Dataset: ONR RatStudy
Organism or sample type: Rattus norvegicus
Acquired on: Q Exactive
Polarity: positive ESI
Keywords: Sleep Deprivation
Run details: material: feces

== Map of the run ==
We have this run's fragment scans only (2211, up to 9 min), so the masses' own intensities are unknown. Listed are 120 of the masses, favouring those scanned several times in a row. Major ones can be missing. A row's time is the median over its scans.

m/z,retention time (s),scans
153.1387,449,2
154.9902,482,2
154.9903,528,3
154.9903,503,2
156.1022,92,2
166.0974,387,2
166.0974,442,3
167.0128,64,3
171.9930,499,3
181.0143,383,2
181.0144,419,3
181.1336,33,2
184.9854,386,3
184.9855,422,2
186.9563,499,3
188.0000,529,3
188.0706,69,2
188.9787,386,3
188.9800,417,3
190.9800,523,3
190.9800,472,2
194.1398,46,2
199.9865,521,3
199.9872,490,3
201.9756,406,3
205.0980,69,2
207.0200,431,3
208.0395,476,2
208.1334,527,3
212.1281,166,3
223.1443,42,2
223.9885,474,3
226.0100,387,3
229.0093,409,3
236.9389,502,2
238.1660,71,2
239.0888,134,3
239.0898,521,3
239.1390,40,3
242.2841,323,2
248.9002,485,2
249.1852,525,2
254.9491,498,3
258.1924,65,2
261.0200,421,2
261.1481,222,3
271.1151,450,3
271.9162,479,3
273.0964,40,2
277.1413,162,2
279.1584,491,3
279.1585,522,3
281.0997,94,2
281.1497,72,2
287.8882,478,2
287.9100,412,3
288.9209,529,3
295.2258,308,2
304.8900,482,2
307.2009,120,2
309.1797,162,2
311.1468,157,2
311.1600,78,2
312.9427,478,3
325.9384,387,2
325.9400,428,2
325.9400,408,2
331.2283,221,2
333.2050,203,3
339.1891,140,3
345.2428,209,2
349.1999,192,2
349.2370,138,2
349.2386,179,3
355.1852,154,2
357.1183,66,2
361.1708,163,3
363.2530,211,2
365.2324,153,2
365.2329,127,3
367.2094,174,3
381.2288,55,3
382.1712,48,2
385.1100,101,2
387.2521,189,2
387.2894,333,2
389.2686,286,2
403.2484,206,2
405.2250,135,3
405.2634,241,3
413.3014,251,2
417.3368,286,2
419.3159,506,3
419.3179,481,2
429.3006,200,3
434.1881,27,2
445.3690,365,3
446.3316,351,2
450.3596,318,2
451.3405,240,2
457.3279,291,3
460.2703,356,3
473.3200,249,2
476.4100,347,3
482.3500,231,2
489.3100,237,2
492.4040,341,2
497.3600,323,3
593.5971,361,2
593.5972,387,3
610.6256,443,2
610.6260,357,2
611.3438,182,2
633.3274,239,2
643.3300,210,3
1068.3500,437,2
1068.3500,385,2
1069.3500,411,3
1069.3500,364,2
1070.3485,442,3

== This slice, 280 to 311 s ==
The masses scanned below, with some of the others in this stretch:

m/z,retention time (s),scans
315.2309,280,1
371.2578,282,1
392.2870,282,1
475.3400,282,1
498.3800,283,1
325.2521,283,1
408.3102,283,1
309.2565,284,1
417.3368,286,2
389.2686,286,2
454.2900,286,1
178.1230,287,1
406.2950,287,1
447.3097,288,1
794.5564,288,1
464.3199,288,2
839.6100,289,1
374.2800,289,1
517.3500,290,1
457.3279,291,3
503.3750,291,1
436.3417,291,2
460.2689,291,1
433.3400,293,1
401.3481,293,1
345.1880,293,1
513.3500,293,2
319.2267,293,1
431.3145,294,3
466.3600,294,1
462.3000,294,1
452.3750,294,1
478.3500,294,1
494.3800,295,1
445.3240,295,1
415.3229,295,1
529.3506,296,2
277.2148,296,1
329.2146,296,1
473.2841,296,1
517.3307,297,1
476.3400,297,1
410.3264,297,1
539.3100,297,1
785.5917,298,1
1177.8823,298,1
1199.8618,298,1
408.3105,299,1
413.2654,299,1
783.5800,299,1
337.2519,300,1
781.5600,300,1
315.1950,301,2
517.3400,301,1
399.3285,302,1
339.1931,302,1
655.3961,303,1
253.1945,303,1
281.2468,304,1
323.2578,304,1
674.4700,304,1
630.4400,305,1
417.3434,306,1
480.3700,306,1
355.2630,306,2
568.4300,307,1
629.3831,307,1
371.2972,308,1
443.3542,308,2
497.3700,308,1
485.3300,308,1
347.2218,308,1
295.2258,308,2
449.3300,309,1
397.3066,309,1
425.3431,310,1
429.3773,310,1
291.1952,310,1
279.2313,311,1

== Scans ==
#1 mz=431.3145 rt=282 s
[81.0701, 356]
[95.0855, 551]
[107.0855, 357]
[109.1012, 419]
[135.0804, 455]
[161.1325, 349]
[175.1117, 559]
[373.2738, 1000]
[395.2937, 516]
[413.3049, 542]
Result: Ion formula C27H43O4+; adduct and structure open. Confidence 1.00.
Peak assignments:
  81.0701: C6H9+
  95.0855: C7H11+
  107.0855: C8H11+
  109.1012: C8H13+
  135.0804: C9H11O+
  161.1325: C12H17+
  175.1117: C12H15O+
  373.2738: C24H37O3+ (C3H6O lost)
  395.2937: C27H39O2+ (2 H2O lost)
  413.3049: C27H41O3+ (H2O lost)

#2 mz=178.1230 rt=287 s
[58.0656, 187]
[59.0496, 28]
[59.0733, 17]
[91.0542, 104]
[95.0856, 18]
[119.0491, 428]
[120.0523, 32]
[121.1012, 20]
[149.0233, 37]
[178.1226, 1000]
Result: Ion formula C11H16NO+; adduct and structure open. Confidence 1.00.
Possible structures for C11H16NO [M]+ (probability):
  (3-formylphenyl)methyl-trimethylazanium, C[N+](C)(C)Cc1cccc(C=O)c1: 0.31
  (2-formylphenyl)methyl-trimethylazanium, C[N+](C)(C)Cc1ccccc1C=O: 0.27
  trimethyl(phenacyl)azanium, C[N+](C)(C)CC(=O)c1ccccc1: 0.16
  (4-formylphenyl)methyl-trimethylazanium, C[N+](C)(C)Cc1ccc(C=O)cc1: 0.04
  something else: 0.22
Peak assignments:
  58.0656: C3H8N+
  59.0496: C3H7O+
  91.0542: C7H7+ (C4H9NO lost)
  95.0856: C7H11+ (C4H5NO lost)
  119.0491: C8H7O+ (C3H9N lost)
  178.1226: precursor

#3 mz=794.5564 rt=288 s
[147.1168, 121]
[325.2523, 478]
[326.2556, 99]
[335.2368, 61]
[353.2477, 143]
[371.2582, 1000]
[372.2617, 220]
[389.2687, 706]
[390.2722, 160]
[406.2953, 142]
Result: Tentatively 3,12-Diketocholanic acid, CC(CCC(=O)O)C1CCC2C3CCC4CC(=O)CCC4(C)C3CC(=O)C12C (C24H36O4, [2M+NH4]+). Confidence 0.54. Class: Steroids and steroid derivatives. Another ion of the same compound would help confirm this.
Peak assignments:
  147.1168: C11H15+
  325.2523: C23H33O+
  335.2368: C24H31O+
  353.2477: C24H33O2+
  371.2582: C24H35O3+
  389.2687: C24H37O4+
  406.2953: C24H40NO4+

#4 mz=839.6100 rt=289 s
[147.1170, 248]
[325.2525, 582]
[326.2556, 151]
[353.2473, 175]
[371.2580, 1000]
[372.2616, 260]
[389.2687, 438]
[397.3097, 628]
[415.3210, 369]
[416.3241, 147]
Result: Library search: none. No formula scored well. Fragments with one fitting formula: 147.1170 C11H15+.

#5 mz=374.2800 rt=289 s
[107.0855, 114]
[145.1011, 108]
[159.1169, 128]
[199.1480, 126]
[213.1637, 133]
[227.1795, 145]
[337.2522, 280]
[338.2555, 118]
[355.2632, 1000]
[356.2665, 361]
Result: Best ion formula, uncertain: C22H36N3O2+. A better scan would help confirm this. Confidence 0.78.
Peak assignments:
  107.0855: C8H11+
  145.1011: C11H13+
  159.1169: C12H15+
  199.1480: C15H19+
  213.1637: C16H21+
  227.1795: C17H23+
  337.2522: C22H31N3+•
  355.2632: C22H33N3O+•

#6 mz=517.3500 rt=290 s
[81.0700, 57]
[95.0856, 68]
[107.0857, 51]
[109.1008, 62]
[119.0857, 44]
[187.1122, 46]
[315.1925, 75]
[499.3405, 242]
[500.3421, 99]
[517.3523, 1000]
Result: Best ion formula, uncertain: C29H50NaO6+. Confidence 0.59.
Peak assignments:
  81.0700: C6H9+
  95.0856: C7H11+
  107.0857: C8H11+
  109.1008: C8H13+
  119.0857: C9H11+
  187.1122: C13H15O+
  315.1925: C18H28NaO3+
  499.3405: C29H48NaO5+ (H2O lost)
  517.3523: precursor

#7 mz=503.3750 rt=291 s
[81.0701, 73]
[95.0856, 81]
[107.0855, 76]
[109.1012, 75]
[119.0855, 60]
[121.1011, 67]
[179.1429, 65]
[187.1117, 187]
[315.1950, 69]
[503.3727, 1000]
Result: Best ion formula, uncertain: C31H51O5+. A better scan would help confirm this. Confidence 0.89.
Peak assignments:
  81.0701: C6H9+
  95.0856: C7H11+
  107.0855: C8H11+
  109.1012: C8H13+
  119.0855: C9H11+
  179.1429: C12H19O+
  187.1117: C13H15O+
  315.1950: C20H27O3+
  503.3727: precursor

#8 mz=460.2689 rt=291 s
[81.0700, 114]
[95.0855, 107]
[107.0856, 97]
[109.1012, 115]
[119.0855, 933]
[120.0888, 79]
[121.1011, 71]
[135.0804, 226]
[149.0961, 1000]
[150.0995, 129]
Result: Ion C26H38NO6+, likely [M+NH4]+ of C26H34O6; structure open. Confidence 0.71.
Peak assignments:
  81.0700: C6H9+
  95.0855: C7H11+
  107.0856: C8H11+
  109.1012: C8H13+
  119.0855: C9H11+
  135.0804: C9H11O+
  149.0961: C10H13O+

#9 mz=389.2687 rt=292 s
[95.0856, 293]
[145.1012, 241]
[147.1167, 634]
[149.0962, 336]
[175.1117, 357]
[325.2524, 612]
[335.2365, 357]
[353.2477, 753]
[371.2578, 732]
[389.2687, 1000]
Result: Comes out with scan 3, and together they fit one molecule, C24H36O4, as [2M+NH4]+ there and [M+H]+ here. So this ion is probably C24H37O4+.
Peak assignments:
  95.0856: C7H11+
  145.1012: C11H13+
  147.1167: C11H15+
  149.0962: C10H13O+
  175.1117: C12H15O+
  325.2524: C23H33O+ (CH2O2 + H2O lost)
  335.2365: C24H31O+ (3 H2O lost)
  353.2477: C24H33O2+ (2 H2O lost)
  371.2578: C24H35O3+ (H2O lost)
  389.2687: precursor

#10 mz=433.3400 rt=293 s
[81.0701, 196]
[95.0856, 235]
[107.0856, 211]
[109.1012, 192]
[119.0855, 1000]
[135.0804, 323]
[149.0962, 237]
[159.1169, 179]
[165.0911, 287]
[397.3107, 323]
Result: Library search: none. No formula scored well. Fragments with one fitting formula: 159.1169 C12H15+, 149.0962 C10H13O+, 119.0855 C9H11+, 109.1012 C8H13+, 107.0856 C8H11+, 95.0856 C7H11+, 81.0701 C6H9+.

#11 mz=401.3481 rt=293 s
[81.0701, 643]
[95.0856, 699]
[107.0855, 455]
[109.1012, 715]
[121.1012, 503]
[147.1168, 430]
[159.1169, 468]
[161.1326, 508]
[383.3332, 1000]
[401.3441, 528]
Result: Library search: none. No formula scored well. Fragments with one fitting formula: 161.1326 C12H17+, 159.1169 C12H15+, 147.1168 C11H15+, 109.1012 C8H13+, 107.0855 C8H11+, 95.0856 C7H11+, 81.0701 C6H9+.

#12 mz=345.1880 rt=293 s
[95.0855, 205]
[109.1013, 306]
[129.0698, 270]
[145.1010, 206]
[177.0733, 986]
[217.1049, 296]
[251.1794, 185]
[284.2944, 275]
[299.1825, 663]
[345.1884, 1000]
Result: Ion C21H29O2S+, likely [M+H]+ of C21H28O2S; structure open. Confidence 0.84.
Peak assignments:
  95.0855: C7H11+
  109.1013: C8H13+
  129.0698: C10H9+
  145.1010: C11H13+
  177.0733: C11H13S+
  217.1049: C14H17S+
  251.1794: C19H23+ (C2H6O2S lost)
  299.1825: C20H27S+ (CH2O2 lost)
  345.1884: precursor

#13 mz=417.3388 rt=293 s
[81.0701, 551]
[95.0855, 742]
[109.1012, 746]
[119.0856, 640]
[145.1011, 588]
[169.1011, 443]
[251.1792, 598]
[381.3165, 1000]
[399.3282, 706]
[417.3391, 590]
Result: Ion formula C27H45O3+; adduct and structure open. Confidence 1.00.
Peak assignments:
  81.0701: C6H9+
  95.0855: C7H11+
  109.1012: C8H13+
  119.0856: C9H11+
  145.1011: C11H13+
  169.1011: C13H13+
  381.3165: C27H41O+ (2 H2O lost)
  417.3391: precursor

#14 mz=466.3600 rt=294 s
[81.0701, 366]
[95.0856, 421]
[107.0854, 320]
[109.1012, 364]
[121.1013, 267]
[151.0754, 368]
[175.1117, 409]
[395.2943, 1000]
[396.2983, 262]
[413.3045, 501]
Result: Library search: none. No formula scored well. Fragments with one fitting formula: 109.1012 C8H13+, 107.0854 C8H11+, 95.0856 C7H11+, 81.0701 C6H9+.

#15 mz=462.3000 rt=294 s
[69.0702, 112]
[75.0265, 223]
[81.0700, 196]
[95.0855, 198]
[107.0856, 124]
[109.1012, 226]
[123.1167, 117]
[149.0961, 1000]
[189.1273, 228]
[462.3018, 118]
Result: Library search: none. Ranked ion formulas (unconfirmed): C30H40NO3+, score 0.63. Top candidate: [M+H]+ of C30H39NO3. If C30H40NO3+: peaks explained: 189.1273 C13H17O+, 149.0961 C10H13O+, 123.1167 C9H15+, 109.1012 C8H13+, 107.0856 C8H11+, 95.0855 C7H11+, 81.0700 C6H9+, 69.0702 C5H9+.

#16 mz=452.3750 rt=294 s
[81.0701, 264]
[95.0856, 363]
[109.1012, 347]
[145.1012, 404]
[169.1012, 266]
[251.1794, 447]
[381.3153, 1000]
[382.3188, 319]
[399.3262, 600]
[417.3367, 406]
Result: Ion C27H50NO4+, likely [M+NH4]+ of C27H46O4; structure open. Confidence 0.95.
Possible structures for C27H46O4 [M+NH4]+ (probability):
  3alpha,7alpha,12alpha-trihydroxy-5beta-cholestan-26-al, CC(C=O)CCCC(C)C1CCC2C3C(O)CC4CC(O)CCC4(C)C3CC(O)C12C: 0.12
  5-Cholestene-3beta,7alpha,12alpha,25-tetrol, CC(CCCC(C)(C)O)C1CCC2C3C(O)C=C4CC(O)CCC4(C)C3CC(O)C12C: 0.04
  CC(CCC(O)C(C)(C)O)C1CCC2C3C(O)CC4CC(=O)CCC4(C)C3CCC12C: 0.03
  something else: 0.81
Peak assignments:
  81.0701: C6H9+
  95.0856: C7H11+
  109.1012: C8H13+
  145.1012: C11H13+
  169.1012: C13H13+
  381.3153: C27H41O+
  399.3262: C27H43O2+ (2 H2O + NH3 lost)
  417.3367: C27H45O3+ (H2O + NH3 lost)

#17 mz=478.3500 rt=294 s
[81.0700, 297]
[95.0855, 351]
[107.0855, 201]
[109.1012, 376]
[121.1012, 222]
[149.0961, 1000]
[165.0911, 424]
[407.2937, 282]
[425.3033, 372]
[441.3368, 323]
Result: Ion C28H48NO5+, likely [M+NH4]+ of C28H44O5; structure open. Confidence 0.73.
Peak assignments:
  81.0700: C6H9+
  95.0855: C7H11+
  107.0855: C8H11+
  109.1012: C8H13+
  149.0961: C10H13O+
  165.0911: C10H13O2+
  407.2937: C28H39O2+
  425.3033: C28H41O3+ (2 H2O + NH3 lost)

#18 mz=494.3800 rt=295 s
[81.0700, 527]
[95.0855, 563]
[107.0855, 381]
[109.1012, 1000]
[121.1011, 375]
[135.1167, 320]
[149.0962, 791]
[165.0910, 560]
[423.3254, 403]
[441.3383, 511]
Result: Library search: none. No formula scored well. Fragments with one fitting formula: 149.0962 C10H13O+, 135.1167 C10H15+, 109.1012 C8H13+, 107.0855 C8H11+, 95.0855 C7H11+, 81.0700 C6H9+.

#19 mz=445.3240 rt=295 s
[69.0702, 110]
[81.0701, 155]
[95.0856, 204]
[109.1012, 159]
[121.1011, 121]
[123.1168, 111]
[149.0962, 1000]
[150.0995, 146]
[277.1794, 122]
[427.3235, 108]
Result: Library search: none. No formula scored well. Fragments with one fitting formula: 149.0962 C10H13O+, 123.1168 C9H15+, 109.1012 C8H13+, 95.0856 C7H11+, 81.0701 C6H9+, 69.0702 C5H9+.

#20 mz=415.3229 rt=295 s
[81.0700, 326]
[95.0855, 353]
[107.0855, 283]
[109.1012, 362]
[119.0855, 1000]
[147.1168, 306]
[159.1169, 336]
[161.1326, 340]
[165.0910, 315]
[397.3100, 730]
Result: Ion formula C27H43O3+; adduct and structure open. Confidence 1.00. Class: Steroids and steroid derivatives.
Peak assignments:
  81.0700: C6H9+
  95.0855: C7H11+
  107.0855: C8H11+
  109.1012: C8H13+
  119.0855: C9H11+
  147.1168: C11H15+
  159.1169: C12H15+
  161.1326: C12H17+
  165.0910: C10H13O2+
  397.3100: C27H41O2+ (H2O lost)

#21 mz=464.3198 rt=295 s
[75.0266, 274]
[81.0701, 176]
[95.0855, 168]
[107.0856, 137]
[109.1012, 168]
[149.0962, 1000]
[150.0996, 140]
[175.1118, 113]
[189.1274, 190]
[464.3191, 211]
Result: Best ion formula, uncertain: C27H46NO3S+. A better scan would help confirm this. Confidence 0.69.
Peak assignments:
  75.0266: C3H7S+
  81.0701: C6H9+
  95.0855: C7H11+
  107.0856: C8H11+
  109.1012: C8H13+
  149.0962: C10H13O+
  175.1118: C12H15O+
  189.1274: C13H17O+
  464.3191: precursor

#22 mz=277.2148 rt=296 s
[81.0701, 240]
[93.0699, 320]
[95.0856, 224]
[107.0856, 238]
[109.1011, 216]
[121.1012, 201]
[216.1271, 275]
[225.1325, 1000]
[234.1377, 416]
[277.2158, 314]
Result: Ion formula C18H29O2+; adduct and structure open. Confidence 1.00.
Peak assignments:
  81.0701: C6H9+
  93.0699: C7H9+
  95.0856: C7H11+
  107.0856: C8H11+
  109.1011: C8H13+
  277.2158: precursor

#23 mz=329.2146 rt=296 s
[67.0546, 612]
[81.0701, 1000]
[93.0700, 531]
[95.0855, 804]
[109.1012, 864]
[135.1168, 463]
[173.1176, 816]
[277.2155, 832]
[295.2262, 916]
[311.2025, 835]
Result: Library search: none. Ranked ion formulas (unconfirmed): C18H33O3S+, score 0.69. If C18H33O3S+: assigned ions: 311.2025 C18H31O2S+, 295.2262 C18H31O3+, 277.2155 C18H29O2+, 173.1176 C9H17O3+, 135.1168 C10H15+, 109.1012 C8H13+, 95.0855 C7H11+, 93.0700 C7H9+, 81.0701 C6H9+, 67.0546 C5H7+. Neutral losses: H2S to 295.2262.

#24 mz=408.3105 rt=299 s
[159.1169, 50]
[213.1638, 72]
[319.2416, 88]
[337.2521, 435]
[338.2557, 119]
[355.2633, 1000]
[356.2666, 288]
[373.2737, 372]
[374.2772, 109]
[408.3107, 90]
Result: Ion formula C24H42NO4+; adduct and structure open. Confidence 1.00. Class: Steroids and steroid derivatives.
Peak assignments:
  159.1169: C12H15+
  213.1638: C16H21+
  319.2416: C24H31+
  337.2521: C24H33O+
  355.2633: C24H35O2+ (2 H2O + NH3 lost)
  373.2737: C24H37O3+ (H2O + NH3 lost)
  408.3107: precursor

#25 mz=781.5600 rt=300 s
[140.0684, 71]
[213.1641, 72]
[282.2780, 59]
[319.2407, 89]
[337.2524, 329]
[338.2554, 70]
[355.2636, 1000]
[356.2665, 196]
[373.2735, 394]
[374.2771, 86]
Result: Ion formula C48H77O8+; adduct and structure open. Another ion of the same compound would help confirm this. Confidence 0.91.
Peak assignments:
  213.1641: C16H21+
  319.2407: C24H31+
  337.2524: C24H33O+
  355.2636: C24H35O2+
  373.2735: C24H37O3+

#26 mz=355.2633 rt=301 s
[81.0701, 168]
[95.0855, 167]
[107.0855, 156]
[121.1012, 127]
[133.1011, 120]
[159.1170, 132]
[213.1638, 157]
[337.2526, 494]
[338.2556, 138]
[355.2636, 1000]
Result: Ion formula C24H35O2+; adduct and structure open. Confidence 1.00. Class: Steroids and steroid derivatives. Possibly formed in the source.
Peak assignments:
  81.0701: C6H9+
  95.0855: C7H11+
  107.0855: C8H11+
  133.1011: C10H13+
  159.1170: C12H15+
  213.1638: C16H21+
  337.2526: C24H33O+ (H2O lost)
  355.2636: precursor

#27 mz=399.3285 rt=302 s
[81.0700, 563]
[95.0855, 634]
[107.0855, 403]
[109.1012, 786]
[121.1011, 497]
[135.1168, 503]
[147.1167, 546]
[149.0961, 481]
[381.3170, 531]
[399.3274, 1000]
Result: Ion formula C27H43O2+; adduct and structure open. Confidence 1.00. Class: Steroids and steroid derivatives.
Possible structures (probability):
  3-hydroxy-5-cholestenoic acid, CC(CCCC(C)C1CCC2C3CC=C4CC(O)CCC4(C)C3CCC12C)C(=O)O as [M+H-H2O]+: 0.06
  3beta,7beta-Dihydroxy-5beta-cholestan-26-oic acid, CC(CCCC(C)C1CCC2C3C(O)CC4CC(O)CCC4(C)C3CCC12C)C(=O)O as [M+H-2H2O]+: 0.06
  something else: 0.88
Peak assignments:
  81.0700: C6H9+
  95.0855: C7H11+
  107.0855: C8H11+
  109.1012: C8H13+
  135.1168: C10H15+
  147.1167: C11H15+
  149.0961: C10H13O+
  381.3170: C27H41O+ (H2O lost)
  399.3274: precursor

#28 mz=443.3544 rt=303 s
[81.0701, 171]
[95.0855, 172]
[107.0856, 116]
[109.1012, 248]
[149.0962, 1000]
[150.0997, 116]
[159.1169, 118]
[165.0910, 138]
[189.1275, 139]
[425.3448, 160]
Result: Ion formula C29H47O3+; adduct and structure open. Confidence 0.99.
Peak assignments:
  81.0701: C6H9+
  95.0855: C7H11+
  107.0856: C8H11+
  109.1012: C8H13+
  149.0962: C10H13O+
  159.1169: C12H15+
  165.0910: C10H13O2+
  189.1275: C13H17O+

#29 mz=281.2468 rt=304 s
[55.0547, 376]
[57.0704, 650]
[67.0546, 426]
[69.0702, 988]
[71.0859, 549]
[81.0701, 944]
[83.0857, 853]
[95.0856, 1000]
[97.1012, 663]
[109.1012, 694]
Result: Ion formula C18H33O2+; adduct and structure open. Confidence 1.00. Class: Fatty Acyls.
Peak assignments:
  55.0547: C4H7+
  57.0704: C4H9+
  67.0546: C5H7+
  69.0702: C5H9+
  71.0859: C5H11+
  81.0701: C6H9+
  83.0857: C6H11+
  95.0856: C7H11+
  97.1012: C7H13+
  109.1012: C8H13+

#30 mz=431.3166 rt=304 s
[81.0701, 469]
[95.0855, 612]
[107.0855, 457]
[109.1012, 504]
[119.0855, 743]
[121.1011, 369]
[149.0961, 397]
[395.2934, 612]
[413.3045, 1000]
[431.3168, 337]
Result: Ion formula C27H43O4+; adduct and structure open. Confidence 0.99. Class: Steroids and steroid derivatives.
Peak assignments:
  81.0701: C6H9+
  95.0855: C7H11+
  107.0855: C8H11+
  109.1012: C8H13+
  119.0855: C9H11+
  149.0961: C10H13O+
  395.2934: C27H39O2+ (2 H2O lost)
  413.3045: C27H41O3+ (H2O lost)
  431.3168: precursor

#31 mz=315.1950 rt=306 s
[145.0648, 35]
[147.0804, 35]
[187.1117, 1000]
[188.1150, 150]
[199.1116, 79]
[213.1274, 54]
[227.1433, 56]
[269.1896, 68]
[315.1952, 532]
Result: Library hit: 1,4a-dimethyl-9-oxo-7-propan-2-yl-3,4,10,10a-tetrahydro-2H-phenanthrene-1-carboxylic acid; C20H26O3; [M+H]+; CC(C)c1ccc2c(c1)C(=O)CC1C(C)(C(=O)O)CCCC21C.
Peak assignments:
  145.0648: C10H9O+
  147.0804: C10H11O+
  187.1117: C13H15O+
  199.1116: C14H15O+
  213.1274: C15H17O+
  227.1433: C16H19O+ (C4H8O2 lost)
  269.1896: C19H25O+ (CH2O2 lost)
  315.1952: precursor

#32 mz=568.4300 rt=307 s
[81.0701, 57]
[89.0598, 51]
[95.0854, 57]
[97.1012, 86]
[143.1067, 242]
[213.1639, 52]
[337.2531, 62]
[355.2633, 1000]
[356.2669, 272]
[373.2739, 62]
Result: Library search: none. No formula scored well. Fragments with one fitting formula: 143.1067 C8H15O2+, 97.1012 C7H13+, 95.0854 C7H11+, 89.0598 C4H9O2+, 81.0701 C6H9+.

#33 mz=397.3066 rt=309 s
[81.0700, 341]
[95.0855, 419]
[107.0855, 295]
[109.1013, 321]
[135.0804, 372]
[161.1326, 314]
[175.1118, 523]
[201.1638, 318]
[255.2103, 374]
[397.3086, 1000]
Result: Ion formula C27H41O2+; adduct and structure open. Confidence 1.00. Class: Steroids and steroid derivatives.
Possible structures for C27H42O3 [M+H-H2O]+ (probability):
  CC(CCCC(C)C1CCC2C3=CC=C4CC(O)CCC4(C)C3CCC21C)C(=O)O: 0.28
  something else: 0.72
Peak assignments:
  81.0700: C6H9+
  95.0855: C7H11+
  107.0855: C8H11+
  109.1013: C8H13+
  135.0804: C9H11O+
  161.1326: C12H17+
  175.1118: C12H15O+
  201.1638: C15H21+
  255.2103: C19H27+
  397.3086: precursor

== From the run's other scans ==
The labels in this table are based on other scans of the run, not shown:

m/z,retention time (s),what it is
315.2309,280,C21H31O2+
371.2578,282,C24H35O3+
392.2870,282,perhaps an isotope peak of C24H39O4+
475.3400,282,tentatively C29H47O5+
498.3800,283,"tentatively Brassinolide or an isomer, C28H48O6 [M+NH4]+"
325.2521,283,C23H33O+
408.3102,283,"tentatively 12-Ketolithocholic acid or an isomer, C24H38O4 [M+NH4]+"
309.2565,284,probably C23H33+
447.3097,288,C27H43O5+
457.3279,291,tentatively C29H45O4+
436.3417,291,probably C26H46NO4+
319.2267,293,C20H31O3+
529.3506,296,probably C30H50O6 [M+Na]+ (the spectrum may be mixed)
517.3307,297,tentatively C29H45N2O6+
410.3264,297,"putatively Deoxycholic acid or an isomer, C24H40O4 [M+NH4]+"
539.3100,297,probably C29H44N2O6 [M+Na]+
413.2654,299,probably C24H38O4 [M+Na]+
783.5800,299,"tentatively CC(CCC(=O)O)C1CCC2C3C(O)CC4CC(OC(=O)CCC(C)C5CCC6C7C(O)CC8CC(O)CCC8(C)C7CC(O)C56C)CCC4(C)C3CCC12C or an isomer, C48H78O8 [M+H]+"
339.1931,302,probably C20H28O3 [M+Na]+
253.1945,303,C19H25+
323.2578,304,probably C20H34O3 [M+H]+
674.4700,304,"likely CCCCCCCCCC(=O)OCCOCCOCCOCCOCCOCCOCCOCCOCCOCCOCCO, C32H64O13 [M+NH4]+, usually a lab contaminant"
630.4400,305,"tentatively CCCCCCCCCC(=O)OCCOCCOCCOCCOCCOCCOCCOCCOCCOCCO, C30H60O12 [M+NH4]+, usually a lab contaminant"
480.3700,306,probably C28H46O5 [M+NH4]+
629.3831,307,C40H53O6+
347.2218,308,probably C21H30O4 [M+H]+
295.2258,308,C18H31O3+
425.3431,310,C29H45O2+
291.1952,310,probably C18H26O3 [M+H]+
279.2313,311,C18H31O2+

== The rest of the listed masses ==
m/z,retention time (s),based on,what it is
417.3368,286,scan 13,C27H45O3+
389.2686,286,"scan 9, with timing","probably [M+H]+ of the molecule that gives 794.5564 (tentatively 3,12-Diketocholanic acid)"
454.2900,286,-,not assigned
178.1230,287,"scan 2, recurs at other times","C11H16NO+ (perhaps background, or a peak's tail)"
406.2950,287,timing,"probably [M+NH4]+ of the molecule that gives 794.5564 (tentatively 3,12-Diketocholanic acid)"
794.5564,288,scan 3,"tentatively 3,12-Diketocholanic acid, C24H36O4 [2M+NH4]+"
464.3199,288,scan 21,tentatively C27H46NO3S+
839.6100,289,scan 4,not assigned
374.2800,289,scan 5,tentatively C22H36N3O2+
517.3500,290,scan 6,tentatively C29H50NaO6+
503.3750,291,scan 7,tentatively C31H51O5+
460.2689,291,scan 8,probably C26H34O6 [M+NH4]+
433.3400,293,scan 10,not assigned
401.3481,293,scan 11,not assigned
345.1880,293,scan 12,probably C21H28O2S [M+H]+
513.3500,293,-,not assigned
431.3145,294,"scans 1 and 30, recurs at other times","C27H43O4+ (perhaps background, or a peak's tail)"
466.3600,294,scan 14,not assigned
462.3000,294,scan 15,not assigned
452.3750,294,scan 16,probably C27H46O4 [M+NH4]+
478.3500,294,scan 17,probably C28H44O5 [M+NH4]+
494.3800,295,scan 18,not assigned
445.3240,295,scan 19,not assigned
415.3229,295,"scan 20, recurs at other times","C27H43O3+ (perhaps background, or a peak's tail)"
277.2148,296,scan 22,C18H29O2+
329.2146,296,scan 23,not assigned
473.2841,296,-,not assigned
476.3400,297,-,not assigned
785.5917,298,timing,probably [2M+H]+ of the molecule that gives 410.3264 (putatively Deoxycholic acid or an isomer)
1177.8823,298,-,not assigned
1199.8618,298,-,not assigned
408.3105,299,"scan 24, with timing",probably [M+NH4]+ of the molecule that gives 413.2654 (C24H38O4)
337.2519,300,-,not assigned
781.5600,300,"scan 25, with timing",probably [2M+H]+ of the molecule that gives 413.2654 (C24H38O4)
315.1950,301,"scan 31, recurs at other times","putatively 1,4a-dimethyl-9-oxo-7-propan-2-yl-3,4,10,10a-tetrahydro-2H-phenanthrene-1-carboxylic acid, C20H26O3 [M+H]+ (perhaps background, or a peak's tail)"
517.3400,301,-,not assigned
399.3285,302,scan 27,C27H43O2+
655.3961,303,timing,probably [2M+Na]+ of the molecule that gives 339.1931 (C20H28O3)
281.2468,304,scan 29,C18H33O2+
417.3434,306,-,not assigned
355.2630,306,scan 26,C24H35O2+
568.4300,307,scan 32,not assigned
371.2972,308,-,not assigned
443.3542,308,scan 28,C29H47O3+
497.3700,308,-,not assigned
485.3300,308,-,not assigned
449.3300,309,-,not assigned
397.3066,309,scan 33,C27H41O2+
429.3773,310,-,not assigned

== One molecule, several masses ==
- At 288 s, 3 masses probably come from one molecule, tentatively 3,12-Diketocholanic acid (C24H36O4): 794.5564 [2M+NH4]+, 389.2686 [M+H]+ and 406.2950 [M+NH4]+.
- At 297 s, 2 masses probably come from one molecule, putatively Deoxycholic acid or an isomer (C24H40O4): 410.3264 [M+NH4]+ and 785.5917 [2M+H]+.
- At 299 s, 3 masses probably come from one molecule, C24H38O4: 413.2654 [M+Na]+, 408.3105 [M+NH4]+ and 781.5600 [2M+H]+.
- At 302 s, 2 masses probably come from one molecule, C20H28O3: 339.1931 [M+Na]+ and 655.3961 [2M+Na]+.